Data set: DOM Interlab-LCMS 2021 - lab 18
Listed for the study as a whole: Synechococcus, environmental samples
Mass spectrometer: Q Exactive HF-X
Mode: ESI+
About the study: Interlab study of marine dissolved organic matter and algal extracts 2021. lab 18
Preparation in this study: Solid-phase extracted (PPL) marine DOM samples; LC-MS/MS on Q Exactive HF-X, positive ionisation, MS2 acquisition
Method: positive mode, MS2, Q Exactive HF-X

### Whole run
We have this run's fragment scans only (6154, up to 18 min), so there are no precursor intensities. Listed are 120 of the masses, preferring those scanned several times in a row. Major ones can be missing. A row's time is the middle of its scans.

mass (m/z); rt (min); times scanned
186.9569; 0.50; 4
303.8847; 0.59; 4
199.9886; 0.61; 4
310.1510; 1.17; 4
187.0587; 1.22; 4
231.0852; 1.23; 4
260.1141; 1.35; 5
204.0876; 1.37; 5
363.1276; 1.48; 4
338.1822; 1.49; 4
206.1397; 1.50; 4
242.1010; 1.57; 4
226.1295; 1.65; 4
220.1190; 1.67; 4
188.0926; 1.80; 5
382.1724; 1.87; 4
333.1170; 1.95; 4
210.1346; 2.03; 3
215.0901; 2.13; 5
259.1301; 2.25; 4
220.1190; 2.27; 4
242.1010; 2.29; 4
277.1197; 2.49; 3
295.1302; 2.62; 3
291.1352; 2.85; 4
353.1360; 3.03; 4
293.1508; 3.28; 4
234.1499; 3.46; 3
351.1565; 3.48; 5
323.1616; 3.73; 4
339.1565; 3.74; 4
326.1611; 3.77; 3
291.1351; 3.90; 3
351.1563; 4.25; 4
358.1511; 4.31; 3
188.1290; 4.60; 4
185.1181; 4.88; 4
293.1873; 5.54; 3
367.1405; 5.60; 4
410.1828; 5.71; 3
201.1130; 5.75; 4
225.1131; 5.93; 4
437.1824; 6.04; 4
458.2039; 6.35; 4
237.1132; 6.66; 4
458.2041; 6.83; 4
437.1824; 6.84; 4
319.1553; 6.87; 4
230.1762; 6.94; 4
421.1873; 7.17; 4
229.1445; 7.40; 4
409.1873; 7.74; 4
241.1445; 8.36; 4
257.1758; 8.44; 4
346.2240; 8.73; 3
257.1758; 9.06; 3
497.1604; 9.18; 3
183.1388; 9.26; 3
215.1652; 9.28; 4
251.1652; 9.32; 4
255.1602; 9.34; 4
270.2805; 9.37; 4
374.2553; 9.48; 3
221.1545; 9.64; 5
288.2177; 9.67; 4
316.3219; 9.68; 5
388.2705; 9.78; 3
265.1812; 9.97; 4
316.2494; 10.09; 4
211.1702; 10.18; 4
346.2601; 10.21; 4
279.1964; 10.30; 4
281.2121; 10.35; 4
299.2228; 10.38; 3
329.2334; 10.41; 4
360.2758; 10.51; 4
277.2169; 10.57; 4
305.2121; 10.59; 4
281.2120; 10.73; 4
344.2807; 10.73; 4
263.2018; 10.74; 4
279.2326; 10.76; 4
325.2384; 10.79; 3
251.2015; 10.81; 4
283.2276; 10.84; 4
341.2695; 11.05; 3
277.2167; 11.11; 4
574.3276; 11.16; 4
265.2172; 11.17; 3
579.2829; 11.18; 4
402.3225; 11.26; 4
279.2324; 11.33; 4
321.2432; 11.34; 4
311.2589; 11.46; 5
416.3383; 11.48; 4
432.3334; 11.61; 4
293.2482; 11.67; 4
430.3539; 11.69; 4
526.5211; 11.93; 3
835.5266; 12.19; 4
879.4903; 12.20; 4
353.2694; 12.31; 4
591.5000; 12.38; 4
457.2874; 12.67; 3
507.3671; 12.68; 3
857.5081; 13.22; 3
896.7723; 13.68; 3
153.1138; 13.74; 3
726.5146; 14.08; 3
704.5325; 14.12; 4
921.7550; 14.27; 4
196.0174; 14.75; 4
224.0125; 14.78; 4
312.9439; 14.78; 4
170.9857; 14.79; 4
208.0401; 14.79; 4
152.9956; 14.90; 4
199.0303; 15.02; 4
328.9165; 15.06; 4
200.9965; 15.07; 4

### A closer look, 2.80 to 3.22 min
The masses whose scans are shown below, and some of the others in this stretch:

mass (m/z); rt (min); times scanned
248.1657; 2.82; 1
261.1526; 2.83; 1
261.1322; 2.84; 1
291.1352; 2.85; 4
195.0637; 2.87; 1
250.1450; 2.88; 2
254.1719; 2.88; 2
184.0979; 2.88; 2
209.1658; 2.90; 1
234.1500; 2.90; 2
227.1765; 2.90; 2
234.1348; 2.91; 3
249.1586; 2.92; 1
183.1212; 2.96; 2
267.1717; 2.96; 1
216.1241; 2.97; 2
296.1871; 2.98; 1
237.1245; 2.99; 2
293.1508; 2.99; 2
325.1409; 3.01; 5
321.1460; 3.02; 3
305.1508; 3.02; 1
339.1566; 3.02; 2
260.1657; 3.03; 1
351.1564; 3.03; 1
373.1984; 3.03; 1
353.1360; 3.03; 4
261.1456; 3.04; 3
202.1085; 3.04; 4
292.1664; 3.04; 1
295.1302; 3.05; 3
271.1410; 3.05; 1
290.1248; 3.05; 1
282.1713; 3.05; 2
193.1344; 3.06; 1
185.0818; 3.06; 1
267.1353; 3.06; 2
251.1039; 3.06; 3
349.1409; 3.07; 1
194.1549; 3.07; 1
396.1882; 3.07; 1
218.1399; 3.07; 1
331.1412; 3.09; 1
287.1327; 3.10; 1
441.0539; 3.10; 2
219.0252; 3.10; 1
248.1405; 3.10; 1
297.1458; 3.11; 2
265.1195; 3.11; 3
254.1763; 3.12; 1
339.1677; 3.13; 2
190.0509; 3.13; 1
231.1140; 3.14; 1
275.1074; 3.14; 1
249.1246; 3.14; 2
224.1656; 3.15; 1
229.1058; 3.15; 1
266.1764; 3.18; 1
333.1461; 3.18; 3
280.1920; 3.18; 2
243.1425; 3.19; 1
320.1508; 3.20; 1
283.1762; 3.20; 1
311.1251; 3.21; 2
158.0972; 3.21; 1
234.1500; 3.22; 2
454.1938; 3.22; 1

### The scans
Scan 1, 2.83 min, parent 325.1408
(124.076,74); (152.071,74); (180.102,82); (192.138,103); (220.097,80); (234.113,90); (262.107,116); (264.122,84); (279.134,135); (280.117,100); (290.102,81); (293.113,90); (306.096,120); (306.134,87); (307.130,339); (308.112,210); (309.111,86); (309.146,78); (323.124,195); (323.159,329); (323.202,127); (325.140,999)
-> Ion formula C15H21N2O6+; adduct and structure open. Estimated probability 0.98.
Fragment ions:
  124.076 C7H10NO+
  152.071 C8H10NO2+ (loss of C7H11NO4)
  180.102 C10H14NO2+ (loss of C5H7NO4)
  192.138 C12H18NO+ (loss of C3H3NO5)
  220.097 C12H14NO3+ (loss of C3H7NO3)
  234.113 C13H16NO3+ (loss of C2H5NO3)
  262.107 C14H16NO4+ (loss of CH5NO2)
  264.122 C14H18NO4+ (loss of CH3NO2)
  279.134 C14H19N2O4+ (loss of CH2O2)
  280.117 C14H18NO5+ (loss of CH3NO)
  290.102 C15H16NO5+ (loss of H2O + NH3)
  293.113 C14H17N2O5+ (loss of CH4O)
  307.130 C15H19N2O5+ (loss of H2O)
  325.140 C15H21N2O6+ precursor

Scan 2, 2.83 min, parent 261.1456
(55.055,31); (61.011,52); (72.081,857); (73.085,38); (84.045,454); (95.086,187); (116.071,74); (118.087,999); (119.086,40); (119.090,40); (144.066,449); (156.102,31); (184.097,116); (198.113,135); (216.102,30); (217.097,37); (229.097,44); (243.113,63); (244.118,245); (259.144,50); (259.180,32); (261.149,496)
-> Likely formula C11H20N2O5 ([M+H]+, ion C11H21N2O5+). Estimated probability 0.97. Likely class: Carboxylic acids and derivatives.
Fragment ions:
  72.081 C4H10N+ (loss of C7H11NO5)
  84.045 C4H6NO+ (loss of C7H15NO4)
  95.086 C7H11+ (loss of C4H10N2O5)
  116.071 C5H10NO2+ (loss of C6H11NO3)
  118.087 C5H12NO2+ (loss of C6H9NO3)
  144.066 C6H10NO3+ (loss of C5H11NO2)
  184.097 C9H14NO3+ (loss of C2H7NO2)
  198.113 C10H16NO3+ (loss of CH5NO2)
  244.118 C11H18NO5+ (loss of NH3)
Possible structures for C11H20N2O5 [M+H]+ (probability):
  0.12 COC(=O)C(N)CCC(=O)NC(C(=O)O)C(C)C (in silico)
  0.88 none of these

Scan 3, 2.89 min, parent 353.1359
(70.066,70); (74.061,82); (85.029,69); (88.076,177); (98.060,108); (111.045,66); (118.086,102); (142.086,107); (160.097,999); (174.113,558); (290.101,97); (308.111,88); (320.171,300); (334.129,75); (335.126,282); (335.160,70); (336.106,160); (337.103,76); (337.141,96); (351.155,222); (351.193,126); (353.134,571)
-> Ion formula C16H21N2O7+; adduct and structure open. Estimated probability 0.98.
Fragment ions:
  70.066 C4H8N+
  74.061 C3H8NO+
  85.029 C4H5O2+
  88.076 C4H10NO+
  98.060 C5H8NO+
  111.045 C6H7O2+
  118.086 C5H12NO2+
  142.086 C7H12NO2+
  160.097 C7H14NO3+ (loss of C9H7NO4)
  174.113 C8H16NO3+ (loss of C8H5NO4)
  335.126 C16H19N2O6+ (loss of H2O)
  337.103 C15H17N2O7+ (loss of CH4)
  353.134 C16H21N2O7+ precursor

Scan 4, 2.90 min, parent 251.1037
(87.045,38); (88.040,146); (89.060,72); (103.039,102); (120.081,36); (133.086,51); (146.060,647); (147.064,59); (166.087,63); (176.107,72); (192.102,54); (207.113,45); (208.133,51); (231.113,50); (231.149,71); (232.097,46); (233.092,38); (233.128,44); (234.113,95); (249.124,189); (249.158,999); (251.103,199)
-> Best ion formula, uncertain: C12H15N2O4+.

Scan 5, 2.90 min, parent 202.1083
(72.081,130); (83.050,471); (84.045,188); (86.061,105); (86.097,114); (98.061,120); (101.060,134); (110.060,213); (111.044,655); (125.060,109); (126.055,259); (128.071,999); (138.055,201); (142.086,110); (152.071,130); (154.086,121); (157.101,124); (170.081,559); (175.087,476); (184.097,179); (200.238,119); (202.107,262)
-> Ion formula C9H16NO4+; adduct and structure open. Estimated probability 1.00.
Fragment ions:
  72.081 C4H10N+ (loss of C5H6O4)
  83.050 C5H7O+ (loss of C4H9NO3)
  84.045 C4H6NO+ (loss of C5H10O3)
  86.061 C4H8NO+ (loss of C5H8O3)
  86.097 C5H12N+ (loss of C4H4O4)
  98.061 C5H8NO+ (loss of C4H8O3)
  101.060 C5H9O2+ (loss of C4H7NO2)
  110.060 C6H8NO+ (loss of C3H8O3)
  111.044 C6H7O2+ (loss of C3H9NO2)
  125.060 C7H9O2+ (loss of C2H7NO2)
  126.055 C6H8NO2+ (loss of C3H8O2)
  128.071 C6H10NO2+ (loss of C3H6O2)
  138.055 C7H8NO2+
  142.086 C7H12NO2+ (loss of C2H4O2)
  152.071 C8H10NO2+
  154.086 C8H12NO2+ (loss of CH4O2)
  170.081 C8H12NO3+ (loss of CH4O)
  184.097 C9H14NO3+ (loss of H2O)
  202.107 C9H16NO4+ precursor

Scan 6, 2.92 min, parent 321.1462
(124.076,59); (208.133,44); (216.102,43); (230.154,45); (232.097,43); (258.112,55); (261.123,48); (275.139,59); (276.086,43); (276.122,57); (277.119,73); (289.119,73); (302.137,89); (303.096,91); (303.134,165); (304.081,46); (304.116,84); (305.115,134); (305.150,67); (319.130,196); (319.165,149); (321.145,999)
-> Ion formula C16H21N2O5+; adduct and structure open. Estimated probability 0.98.
Fragment ions:
  124.076 C7H10NO+ (loss of C9H11NO4)
  208.133 C12H18NO2+ (loss of C4H3NO3)
  216.102 C13H14NO2+ (loss of C3H7NO3)
  230.154 C15H20NO+ (loss of CHNO4)
  232.097 C13H14NO3+ (loss of C3H7NO2)
  258.112 C15H16NO3+ (loss of CH5NO2)
  261.123 C14H17N2O3+ (loss of C2H4O2)
  275.139 C15H19N2O3+ (loss of CH2O2)
  276.086 C14H14NO5+ (loss of C2H7N)
  277.119 C14H17N2O4+ (loss of C2H4O)
  289.119 C15H17N2O4+ (loss of CH4O)
  303.134 C16H19N2O4+ (loss of H2O)
  305.115 C15H17N2O5+ (loss of CH4)
  321.145 C16H21N2O5+ precursor

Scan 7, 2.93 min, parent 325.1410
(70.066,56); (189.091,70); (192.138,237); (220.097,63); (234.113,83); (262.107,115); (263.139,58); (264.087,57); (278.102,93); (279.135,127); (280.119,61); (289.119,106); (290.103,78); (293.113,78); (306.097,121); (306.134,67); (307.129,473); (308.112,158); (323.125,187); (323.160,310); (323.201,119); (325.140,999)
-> Ion formula C15H21N2O6+; adduct and structure open. Estimated probability 0.98.
Fragment ions:
  70.066 C4H8N+
  189.091 C12H13O2+ (loss of C3H8N2O4)
  192.138 C12H18NO+ (loss of C3H3NO5)
  220.097 C12H14NO3+ (loss of C3H7NO3)
  234.113 C13H16NO3+ (loss of C2H5NO3)
  262.107 C14H16NO4+ (loss of CH5NO2)
  263.139 C14H19N2O3+ (loss of CH2O3)
  264.087 C13H14NO5+ (loss of C2H7NO)
  278.102 C14H16NO5+ (loss of CH5NO)
  279.135 C14H19N2O4+ (loss of CH2O2)
  280.119 C14H18NO5+ (loss of CH3NO)
  289.119 C15H17N2O4+ (loss of 2 H2O)
  290.103 C15H16NO5+ (loss of H2O + NH3)
  293.113 C14H17N2O5+ (loss of CH4O)
  307.129 C15H19N2O5+ (loss of H2O)
  308.112 C15H18NO6+ (loss of NH3)
  325.140 C15H21N2O6+ precursor

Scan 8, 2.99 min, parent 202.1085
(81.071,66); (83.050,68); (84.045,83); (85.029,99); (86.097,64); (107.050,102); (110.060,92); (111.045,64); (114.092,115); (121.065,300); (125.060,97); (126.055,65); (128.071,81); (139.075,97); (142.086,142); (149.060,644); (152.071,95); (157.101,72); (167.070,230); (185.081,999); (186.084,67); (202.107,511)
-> Ion formula C9H16NO4+; adduct and structure open. Estimated probability 0.97.
Fragment ions:
  81.071 C6H9+ (loss of C3H7NO4)
  83.050 C5H7O+ (loss of C4H9NO3)
  84.045 C4H6NO+ (loss of C5H10O3)
  85.029 C4H5O2+ (loss of C5H11NO2)
  86.097 C5H12N+ (loss of C4H4O4)
  107.050 C7H7O+
  110.060 C6H8NO+ (loss of C3H8O3)
  111.045 C6H7O2+ (loss of C3H9NO2)
  114.092 C6H12NO+ (loss of C3H4O3)
  121.065 C8H9O+
  125.060 C7H9O2+ (loss of C2H7NO2)
  126.055 C6H8NO2+ (loss of C3H8O2)
  128.071 C6H10NO2+ (loss of C3H6O2)
  139.075 C8H11O2+ (loss of CH5NO2)
  142.086 C7H12NO2+ (loss of C2H4O2)
  149.060 C9H9O2+ (loss of 2 H2O + NH3)
  152.071 C8H10NO2+
  167.070 C9H11O3+ (loss of H2O + NH3)
  185.081 C9H13O4+ (loss of NH3)
  202.107 C9H16NO4+ precursor

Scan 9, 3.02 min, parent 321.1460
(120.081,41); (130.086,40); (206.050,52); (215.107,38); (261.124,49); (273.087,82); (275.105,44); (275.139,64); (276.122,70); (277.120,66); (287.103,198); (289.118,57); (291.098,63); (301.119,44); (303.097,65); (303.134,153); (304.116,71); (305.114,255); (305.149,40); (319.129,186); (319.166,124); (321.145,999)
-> Ion formula C16H21N2O5+; adduct and structure open. Estimated probability 0.98.
Fragment ions:
  120.081 C8H10N+
  130.086 C6H12NO2+ (loss of C10H9NO3)
  215.107 C14H15O2+ (loss of C2H6N2O3)
  261.124 C14H17N2O3+ (loss of C2H4O2)
  273.087 C14H13N2O4+
  275.139 C15H19N2O3+ (loss of CH2O2)
  277.120 C14H17N2O4+ (loss of C2H4O)
  287.103 C15H15N2O4+
  289.118 C15H17N2O4+ (loss of CH4O)
  291.098 C14H15N2O5+ (loss of C2H6)
  303.134 C16H19N2O4+ (loss of H2O)
  305.114 C15H17N2O5+ (loss of CH4)
  321.145 C16H21N2O5+ precursor

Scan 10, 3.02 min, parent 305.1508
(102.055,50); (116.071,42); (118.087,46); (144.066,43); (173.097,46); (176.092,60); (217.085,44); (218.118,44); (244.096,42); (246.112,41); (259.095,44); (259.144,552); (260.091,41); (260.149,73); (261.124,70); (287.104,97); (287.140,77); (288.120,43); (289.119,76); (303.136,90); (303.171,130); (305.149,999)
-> Likely formula C16H20N2O4 ([M+H]+, ion C16H21N2O4+). Estimated probability 0.83.
Fragment ions:
  102.055 C4H8NO2+
  116.071 C5H10NO2+ (loss of C11H11NO2)
  118.087 C5H12NO2+ (loss of C11H9NO2)
  144.066 C6H10NO3+ (loss of C10H11NO)
  173.097 C12H13O+ (loss of C4H8N2O3)
  176.092 C7H14NO4+ (loss of C9H7N)
  217.085 C13H13O3+ (loss of C3H8N2O)
  218.118 C13H16NO2+ (loss of C3H5NO2)
  244.096 C14H14NO3+ (loss of C2H7NO)
  246.112 C14H16NO3+ (loss of C2H5NO)
  259.144 C15H19N2O2+ (loss of CH2O2)
  260.091 C14H14NO4+ (loss of C2H7N)
  261.124 C14H17N2O3+ (loss of C2H4O)
  287.140 C16H19N2O3+ (loss of H2O)
  289.119 C15H17N2O4+ (loss of CH4)
  305.149 C16H21N2O4+ precursor

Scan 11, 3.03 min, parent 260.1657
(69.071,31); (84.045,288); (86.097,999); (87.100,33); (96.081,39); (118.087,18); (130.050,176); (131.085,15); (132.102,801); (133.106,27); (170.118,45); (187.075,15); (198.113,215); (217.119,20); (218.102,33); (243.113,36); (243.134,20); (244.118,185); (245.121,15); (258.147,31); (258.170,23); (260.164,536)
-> Best ion formula, uncertain: C16H22NO2+. Estimated probability 0.83.
Fragment ions:
  84.045 C4H6NO+ (loss of C12H16O)
  86.097 C5H12N+ (loss of C11H10O2)
  132.102 C6H14NO2+ (loss of C10H8)
  170.118 C9H16NO2+ (loss of C7H6)
  260.164 C16H22NO2+ precursor

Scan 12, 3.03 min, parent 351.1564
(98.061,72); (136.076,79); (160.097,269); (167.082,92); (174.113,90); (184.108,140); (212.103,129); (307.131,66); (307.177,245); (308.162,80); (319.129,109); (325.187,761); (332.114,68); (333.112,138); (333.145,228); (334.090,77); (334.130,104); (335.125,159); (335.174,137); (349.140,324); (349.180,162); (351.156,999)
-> Best ion formula, uncertain: C17H23N2O6+.

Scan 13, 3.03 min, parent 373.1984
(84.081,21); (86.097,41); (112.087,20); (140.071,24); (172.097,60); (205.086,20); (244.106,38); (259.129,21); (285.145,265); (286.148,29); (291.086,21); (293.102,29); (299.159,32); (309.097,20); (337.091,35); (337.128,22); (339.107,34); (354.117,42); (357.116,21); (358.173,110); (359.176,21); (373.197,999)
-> Fragments with one fitting formula: 86.097 C5H12N+, 84.081 C5H10N+. Possible markers: 86.097 (leucine or isoleucine immonium).

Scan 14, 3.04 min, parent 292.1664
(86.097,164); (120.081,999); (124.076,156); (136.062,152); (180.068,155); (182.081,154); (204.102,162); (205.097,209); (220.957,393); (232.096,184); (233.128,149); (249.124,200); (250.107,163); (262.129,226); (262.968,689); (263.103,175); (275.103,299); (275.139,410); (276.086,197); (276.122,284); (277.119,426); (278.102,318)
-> Likely formula C15H21N3O3 ([M+H]+, ion C15H22N3O3+). Estimated probability 0.80.
Fragment ions:
  86.097 C5H12N+
  120.081 C8H10N+ (loss of C7H12N2O3)
  124.076 C7H10NO+ (loss of C8H12N2O2)
  180.068 C12H8N2+•
  182.081 C9H12NO3+ (loss of C6H10N2)
  204.102 C12H14NO2+ (loss of C3H8N2O)
  205.097 C11H13N2O2+ (loss of C4H9NO)
  232.096 C13H14NO3+ (loss of C2H8N2)
  233.128 C13H17N2O2+ (loss of C2H5NO)
  249.124 C13H17N2O3+ (loss of C2H5N)
  275.139 C15H19N2O3+ (loss of NH3)

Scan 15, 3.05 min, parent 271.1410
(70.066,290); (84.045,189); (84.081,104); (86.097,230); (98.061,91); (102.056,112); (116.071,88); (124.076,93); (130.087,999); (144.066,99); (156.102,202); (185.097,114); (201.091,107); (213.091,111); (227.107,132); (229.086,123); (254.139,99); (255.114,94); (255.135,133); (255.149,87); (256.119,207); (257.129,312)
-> Likely formula C11H18N4O4 ([M+H]+, ion C11H19N4O4+). Estimated probability 0.78.
Fragment ions:
  70.066 C4H8N+
  84.045 C4H6NO+ (loss of C7H13N3O3)
  84.081 C5H10N+ (loss of C6H9N3O4)
  86.097 C5H12N+ (loss of C6H7N3O4)
  98.061 C5H8NO+ (loss of C6H11N3O3)
  102.056 C4H8NO2+ (loss of C7H11N3O2)
  116.071 C5H10NO2+ (loss of C6H9N3O2)
  124.076 C7H10NO+ (loss of C4H9N3O3)
  130.087 C6H12NO2+ (loss of C5H7N3O2)
  144.066 C6H10NO3+ (loss of C5H9N3O)
  156.102 C8H14NO2+ (loss of C3H5N3O2)
  201.091 C11H11N3O+•

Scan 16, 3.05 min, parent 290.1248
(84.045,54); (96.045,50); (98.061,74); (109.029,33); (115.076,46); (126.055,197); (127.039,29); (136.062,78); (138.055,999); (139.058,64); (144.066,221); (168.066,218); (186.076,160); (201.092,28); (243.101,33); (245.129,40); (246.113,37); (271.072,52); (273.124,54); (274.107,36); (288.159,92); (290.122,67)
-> Likely formula C12H19NO7 ([M+H]+, ion C12H20NO7+). Estimated probability 0.74.
Fragment ions:
  84.045 C4H6NO+
  96.045 C5H6NO+ (loss of C7H14O6)
  98.061 C5H8NO+ (loss of C7H12O6)
  115.076 C6H11O2+ (loss of C6H9NO5)
  126.055 C6H8NO2+ (loss of C6H12O5)
  138.055 C7H8NO2+ (loss of C5H12O5)
  144.066 C6H10NO3+ (loss of C6H10O4)
  168.066 C8H10NO3+ (loss of C4H10O4)
  186.076 C8H12NO4+ (loss of C4H8O3)
  290.122 C12H20NO7+ precursor
Possible structures for C12H19NO7 [M+H]+ (probability):
  0.11 CC(=O)N(C(=O)C1CC1)C1C(O)OC(CO)C(O)C1O (in silico)
  0.03 C=C(C)C(=O)N(C(C)=O)C1C(O)OC(CO)C(O)C1O (in silico)
  0.86 none of these

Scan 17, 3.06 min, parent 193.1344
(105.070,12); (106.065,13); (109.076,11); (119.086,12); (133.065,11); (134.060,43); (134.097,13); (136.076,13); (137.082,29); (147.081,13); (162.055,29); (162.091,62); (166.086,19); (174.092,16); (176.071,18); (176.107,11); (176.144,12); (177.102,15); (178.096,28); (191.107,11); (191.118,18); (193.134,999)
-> Likely formula C11H16N2O ([M+H]+, ion C11H17N2O+). Estimated probability 0.71.
Fragment ions:
  105.070 C8H9+ (loss of C3H8N2O)
  106.065 C7H8N+ (loss of C4H9NO)
  109.076 C6H9N2+ (loss of C5H8O)
  119.086 C9H11+ (loss of C2H6N2O)
  133.065 C9H9O+ (loss of C2H8N2)
  134.060 C8H8NO+ (loss of C3H9N)
  134.097 C9H12N+ (loss of C2H5NO)
  136.076 C8H10NO+ (loss of C3H7N)
  147.081 C10H11O+ (loss of CH6N2)
  162.091 C10H12NO+ (loss of CH5N)
  176.107 C11H14NO+ (loss of NH3)
  177.102 C10H13N2O+ (loss of CH4)
  193.134 C11H17N2O+ precursor
Possible structures for C11H16N2O [M+H]+ (probability):
  0.07 Ortho-Methoxyphenylpiperazine, COc1ccccc1N1CCNCC1
  0.03 1-(3-methoxyphenyl)piperazine, COc1cccc(N2CCNCC2)c1
  0.90 none of these

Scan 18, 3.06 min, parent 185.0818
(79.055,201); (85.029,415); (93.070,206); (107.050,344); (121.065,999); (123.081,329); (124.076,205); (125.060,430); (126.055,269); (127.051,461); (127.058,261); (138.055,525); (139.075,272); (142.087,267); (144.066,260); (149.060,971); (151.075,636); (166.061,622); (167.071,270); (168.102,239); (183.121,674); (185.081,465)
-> Likely formula C9H12O4 ([M+H]+, ion C9H13O4+).

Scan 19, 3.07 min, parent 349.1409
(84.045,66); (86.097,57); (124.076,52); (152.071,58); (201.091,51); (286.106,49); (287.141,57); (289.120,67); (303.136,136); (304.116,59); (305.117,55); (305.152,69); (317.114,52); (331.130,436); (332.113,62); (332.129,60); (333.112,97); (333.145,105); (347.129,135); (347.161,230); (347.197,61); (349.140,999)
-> Likely formula C17H20N2O6 ([M+H]+, ion C17H21N2O6+). Estimated probability 0.81.
Fragment ions:
  84.045 C4H6NO+
  86.097 C5H12N+
  124.076 C7H10NO+
  152.071 C8H10NO2+ (loss of C9H11NO4)
  201.091 C13H13O2+ (loss of C4H8N2O4)
  287.141 C16H19N2O3+ (loss of CH2O3)
  289.120 C15H17N2O4+ (loss of C2H4O2)
  303.136 C16H19N2O4+ (loss of CH2O2)
  305.152 C16H21N2O4+ (loss of CO2)
  317.114 C16H17N2O5+ (loss of CH4O)
  331.130 C17H19N2O5+ (loss of H2O)
  332.113 C17H18NO6+ (loss of NH3)
  349.140 C17H21N2O6+ precursor

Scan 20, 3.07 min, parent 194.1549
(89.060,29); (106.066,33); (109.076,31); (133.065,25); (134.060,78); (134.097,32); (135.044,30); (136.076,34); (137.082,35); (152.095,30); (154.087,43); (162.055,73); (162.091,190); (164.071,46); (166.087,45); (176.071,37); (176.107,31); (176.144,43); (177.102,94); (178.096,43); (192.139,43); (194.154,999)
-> Likely formula C12H19NO ([M+H]+, ion C12H20NO+).

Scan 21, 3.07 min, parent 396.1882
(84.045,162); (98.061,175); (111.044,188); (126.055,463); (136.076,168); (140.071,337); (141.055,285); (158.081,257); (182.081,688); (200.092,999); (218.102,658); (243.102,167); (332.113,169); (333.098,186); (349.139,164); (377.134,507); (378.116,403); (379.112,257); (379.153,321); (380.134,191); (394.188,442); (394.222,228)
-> Likely formula C16H29NO10 ([M+H]+, ion C16H30NO10+). Estimated probability 0.83. Likely class: Organooxygen compounds.
Fragment ions:
  84.045 C4H6NO+
  98.061 C5H8NO+
  111.044 C6H7O2+
  126.055 C6H8NO2+
  136.076 C8H10NO+
  140.071 C7H10NO2+
  141.055 C7H9O3+
  158.081 C7H12NO3+
  182.081 C9H12NO3+
  200.092 C9H14NO4+ (loss of C7H16O6)
  218.102 C9H16NO5+ (loss of C7H14O5)
  349.139 C14H23NO9+•

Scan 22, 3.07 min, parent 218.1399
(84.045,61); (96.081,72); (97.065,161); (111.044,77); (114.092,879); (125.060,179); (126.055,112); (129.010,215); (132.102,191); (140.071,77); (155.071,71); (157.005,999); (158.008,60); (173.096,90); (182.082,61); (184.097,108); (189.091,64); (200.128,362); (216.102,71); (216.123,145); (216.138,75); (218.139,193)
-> Ion formula C10H20NO4+; adduct and structure open. Estimated probability 0.99.
Fragment ions:
  84.045 C4H6NO+ (loss of C6H14O3)
  96.081 C6H10N+ (loss of C4H10O4)
  97.065 C6H9O+ (loss of C4H11NO3)
  111.044 C6H7O2+
  114.092 C6H12NO+ (loss of C4H8O3)
  125.060 C7H9O2+
  132.102 C6H14NO2+ (loss of C4H6O2)
  140.071 C7H10NO2+
  155.071 C8H11O3+
  184.097 C9H14NO3+
  200.128 C10H18NO3+ (loss of H2O)
  218.139 C10H20NO4+ precursor

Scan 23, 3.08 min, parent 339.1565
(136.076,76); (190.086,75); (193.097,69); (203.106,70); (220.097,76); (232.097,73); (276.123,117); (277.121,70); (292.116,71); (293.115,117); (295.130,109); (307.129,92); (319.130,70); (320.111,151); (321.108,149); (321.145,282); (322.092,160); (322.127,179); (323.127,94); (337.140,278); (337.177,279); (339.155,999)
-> Best ion formula, uncertain: C16H23N2O6+. Estimated probability 0.81.
Fragment ions:
  136.076 C8H10NO+
  190.086 C11H12NO2+ (loss of C5H11NO4)
  193.097 C10H13N2O2+ (loss of C6H10O4)
  203.106 C13H15O2+ (loss of C3H8N2O4)
  220.097 C12H14NO3+ (loss of C4H9NO3)
  232.097 C13H14NO3+ (loss of C3H9NO3)
  276.123 C15H18NO4+ (loss of CH5NO2)
  293.115 C14H17N2O5+ (loss of C2H6O)
  295.130 C14H19N2O5+ (loss of C2H4O)
  307.129 C15H19N2O5+ (loss of CH4O)
  321.145 C16H21N2O5+ (loss of H2O)
  339.155 C16H23N2O6+ precursor

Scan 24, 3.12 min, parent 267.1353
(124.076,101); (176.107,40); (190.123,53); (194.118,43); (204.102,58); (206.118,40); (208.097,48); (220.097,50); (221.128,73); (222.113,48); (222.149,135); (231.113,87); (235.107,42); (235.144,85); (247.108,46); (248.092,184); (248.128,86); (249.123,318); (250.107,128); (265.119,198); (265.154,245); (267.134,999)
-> Likely formula C13H18N2O4 ([M+H]+, ion C13H19N2O4+). Estimated probability 0.82.
Fragment ions:
  124.076 C7H10NO+ (loss of C6H9NO3)
  176.107 C11H14NO+ (loss of C2H5NO3)
  190.123 C12H16NO+ (loss of CH3NO3)
  194.118 C11H16NO2+ (loss of C2H3NO2)
  204.102 C12H14NO2+ (loss of CH5NO2)
  206.118 C12H16NO2+ (loss of CH3NO2)
  208.097 C11H14NO3+ (loss of C2H5NO)
  220.097 C12H14NO3+ (loss of CH5NO)
  221.128 C12H17N2O2+ (loss of CH2O2)
  222.113 C12H16NO3+ (loss of CH3NO)
  231.113 C13H15N2O2+ (loss of 2 H2O)
  235.107 C12H15N2O3+ (loss of CH4O)
  249.123 C13H17N2O3+ (loss of H2O)
  250.107 C13H16NO4+ (loss of NH3)
  267.134 C13H19N2O4+ precursor

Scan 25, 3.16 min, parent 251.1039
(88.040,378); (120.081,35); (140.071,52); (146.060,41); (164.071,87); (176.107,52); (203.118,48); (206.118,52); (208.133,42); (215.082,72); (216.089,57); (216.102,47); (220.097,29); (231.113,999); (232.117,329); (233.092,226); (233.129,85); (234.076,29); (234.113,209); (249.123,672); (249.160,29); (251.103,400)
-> Best ion formula, uncertain: C12H15N2O4+.

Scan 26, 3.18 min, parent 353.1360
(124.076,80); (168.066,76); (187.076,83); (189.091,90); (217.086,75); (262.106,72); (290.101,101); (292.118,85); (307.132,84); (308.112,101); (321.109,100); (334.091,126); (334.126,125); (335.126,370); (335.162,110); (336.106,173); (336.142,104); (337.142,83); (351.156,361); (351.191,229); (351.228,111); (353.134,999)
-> Mass differences fit H2O to 335.126, CH4O to 321.109.

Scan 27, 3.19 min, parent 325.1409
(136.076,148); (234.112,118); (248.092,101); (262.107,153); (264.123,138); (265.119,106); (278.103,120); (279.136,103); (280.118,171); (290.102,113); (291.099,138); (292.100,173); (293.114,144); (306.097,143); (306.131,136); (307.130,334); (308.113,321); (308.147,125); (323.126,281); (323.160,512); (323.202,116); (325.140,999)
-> Ion formula C15H21N2O6+; adduct and structure open. Estimated probability 0.96.
Fragment ions:
  136.076 C8H10NO+ (loss of C7H11NO5)
  234.112 C13H16NO3+ (loss of C2H5NO3)
  248.092 C13H14NO4+ (loss of C2H7NO2)
  262.107 C14H16NO4+ (loss of CH5NO2)
  264.123 C14H18NO4+ (loss of CH3NO2)
  265.119 C13H17N2O4+ (loss of C2H4O2)
  278.103 C14H16NO5+ (loss of CH5NO)
  279.136 C14H19N2O4+ (loss of CH2O2)
  280.118 C14H18NO5+ (loss of CH3NO)
  290.102 C15H16NO5+ (loss of H2O + NH3)
  291.099 C14H15N2O5+
  293.114 C14H17N2O5+ (loss of CH4O)
  307.130 C15H19N2O5+ (loss of H2O)
  308.113 C15H18NO6+ (loss of NH3)
  325.140 C15H21N2O6+ precursor

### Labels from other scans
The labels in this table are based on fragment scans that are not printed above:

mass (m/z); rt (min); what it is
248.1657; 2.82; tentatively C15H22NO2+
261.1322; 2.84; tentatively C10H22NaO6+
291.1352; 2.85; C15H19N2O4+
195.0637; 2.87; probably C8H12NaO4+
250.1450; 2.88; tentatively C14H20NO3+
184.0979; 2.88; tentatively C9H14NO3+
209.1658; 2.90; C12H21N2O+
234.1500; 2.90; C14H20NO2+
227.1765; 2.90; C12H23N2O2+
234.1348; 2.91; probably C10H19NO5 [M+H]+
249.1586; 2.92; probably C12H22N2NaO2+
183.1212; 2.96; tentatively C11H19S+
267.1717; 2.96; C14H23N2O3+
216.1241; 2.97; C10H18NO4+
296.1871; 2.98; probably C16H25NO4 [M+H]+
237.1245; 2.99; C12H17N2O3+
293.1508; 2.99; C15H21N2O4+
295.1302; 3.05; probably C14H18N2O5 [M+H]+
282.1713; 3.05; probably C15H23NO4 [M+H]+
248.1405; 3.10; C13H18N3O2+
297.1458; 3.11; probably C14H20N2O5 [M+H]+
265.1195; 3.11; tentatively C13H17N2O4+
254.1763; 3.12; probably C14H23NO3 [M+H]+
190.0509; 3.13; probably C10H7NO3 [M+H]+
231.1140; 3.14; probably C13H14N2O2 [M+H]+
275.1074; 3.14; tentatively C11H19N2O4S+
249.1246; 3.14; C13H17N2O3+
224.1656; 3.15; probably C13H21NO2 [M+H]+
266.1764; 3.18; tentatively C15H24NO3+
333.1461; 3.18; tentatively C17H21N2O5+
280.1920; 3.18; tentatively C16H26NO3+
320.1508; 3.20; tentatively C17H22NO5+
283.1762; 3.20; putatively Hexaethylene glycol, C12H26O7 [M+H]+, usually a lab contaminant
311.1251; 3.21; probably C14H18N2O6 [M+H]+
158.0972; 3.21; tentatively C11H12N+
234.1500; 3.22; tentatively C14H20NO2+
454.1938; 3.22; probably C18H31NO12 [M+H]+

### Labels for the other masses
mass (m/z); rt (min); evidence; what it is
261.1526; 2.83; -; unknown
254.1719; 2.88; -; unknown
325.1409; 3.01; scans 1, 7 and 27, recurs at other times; C15H21N2O6+ (perhaps background, or a peak's tail)
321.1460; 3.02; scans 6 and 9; C16H21N2O5+
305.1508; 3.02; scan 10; probably C16H20N2O4 [M+H]+
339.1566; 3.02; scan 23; tentatively C16H23N2O6+
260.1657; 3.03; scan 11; tentatively C16H22NO2+
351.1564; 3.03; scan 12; tentatively C17H23N2O6+
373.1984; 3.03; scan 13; unknown
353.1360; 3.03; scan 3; C16H21N2O7+
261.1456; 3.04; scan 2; probably C11H20N2O5 [M+H]+
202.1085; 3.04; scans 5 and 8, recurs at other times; C9H16NO4+ (perhaps background, or a peak's tail)
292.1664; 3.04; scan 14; probably C15H21N3O3 [M+H]+
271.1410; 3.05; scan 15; probably C11H18N4O4 [M+H]+
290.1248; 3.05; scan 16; probably C12H19NO7 [M+H]+
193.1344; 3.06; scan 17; probably C11H16N2O [M+H]+
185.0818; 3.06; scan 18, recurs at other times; probably C9H12O4 [M+H]+ (perhaps background, or a peak's tail)
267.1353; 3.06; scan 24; probably C13H18N2O4 [M+H]+
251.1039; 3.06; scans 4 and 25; tentatively C12H15N2O4+
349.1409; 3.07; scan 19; probably C17H20N2O6 [M+H]+
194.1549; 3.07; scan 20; probably C12H19NO [M+H]+
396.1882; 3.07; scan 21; probably C16H29NO10 [M+H]+
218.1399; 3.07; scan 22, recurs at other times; C10H20NO4+ (perhaps background, or a peak's tail)
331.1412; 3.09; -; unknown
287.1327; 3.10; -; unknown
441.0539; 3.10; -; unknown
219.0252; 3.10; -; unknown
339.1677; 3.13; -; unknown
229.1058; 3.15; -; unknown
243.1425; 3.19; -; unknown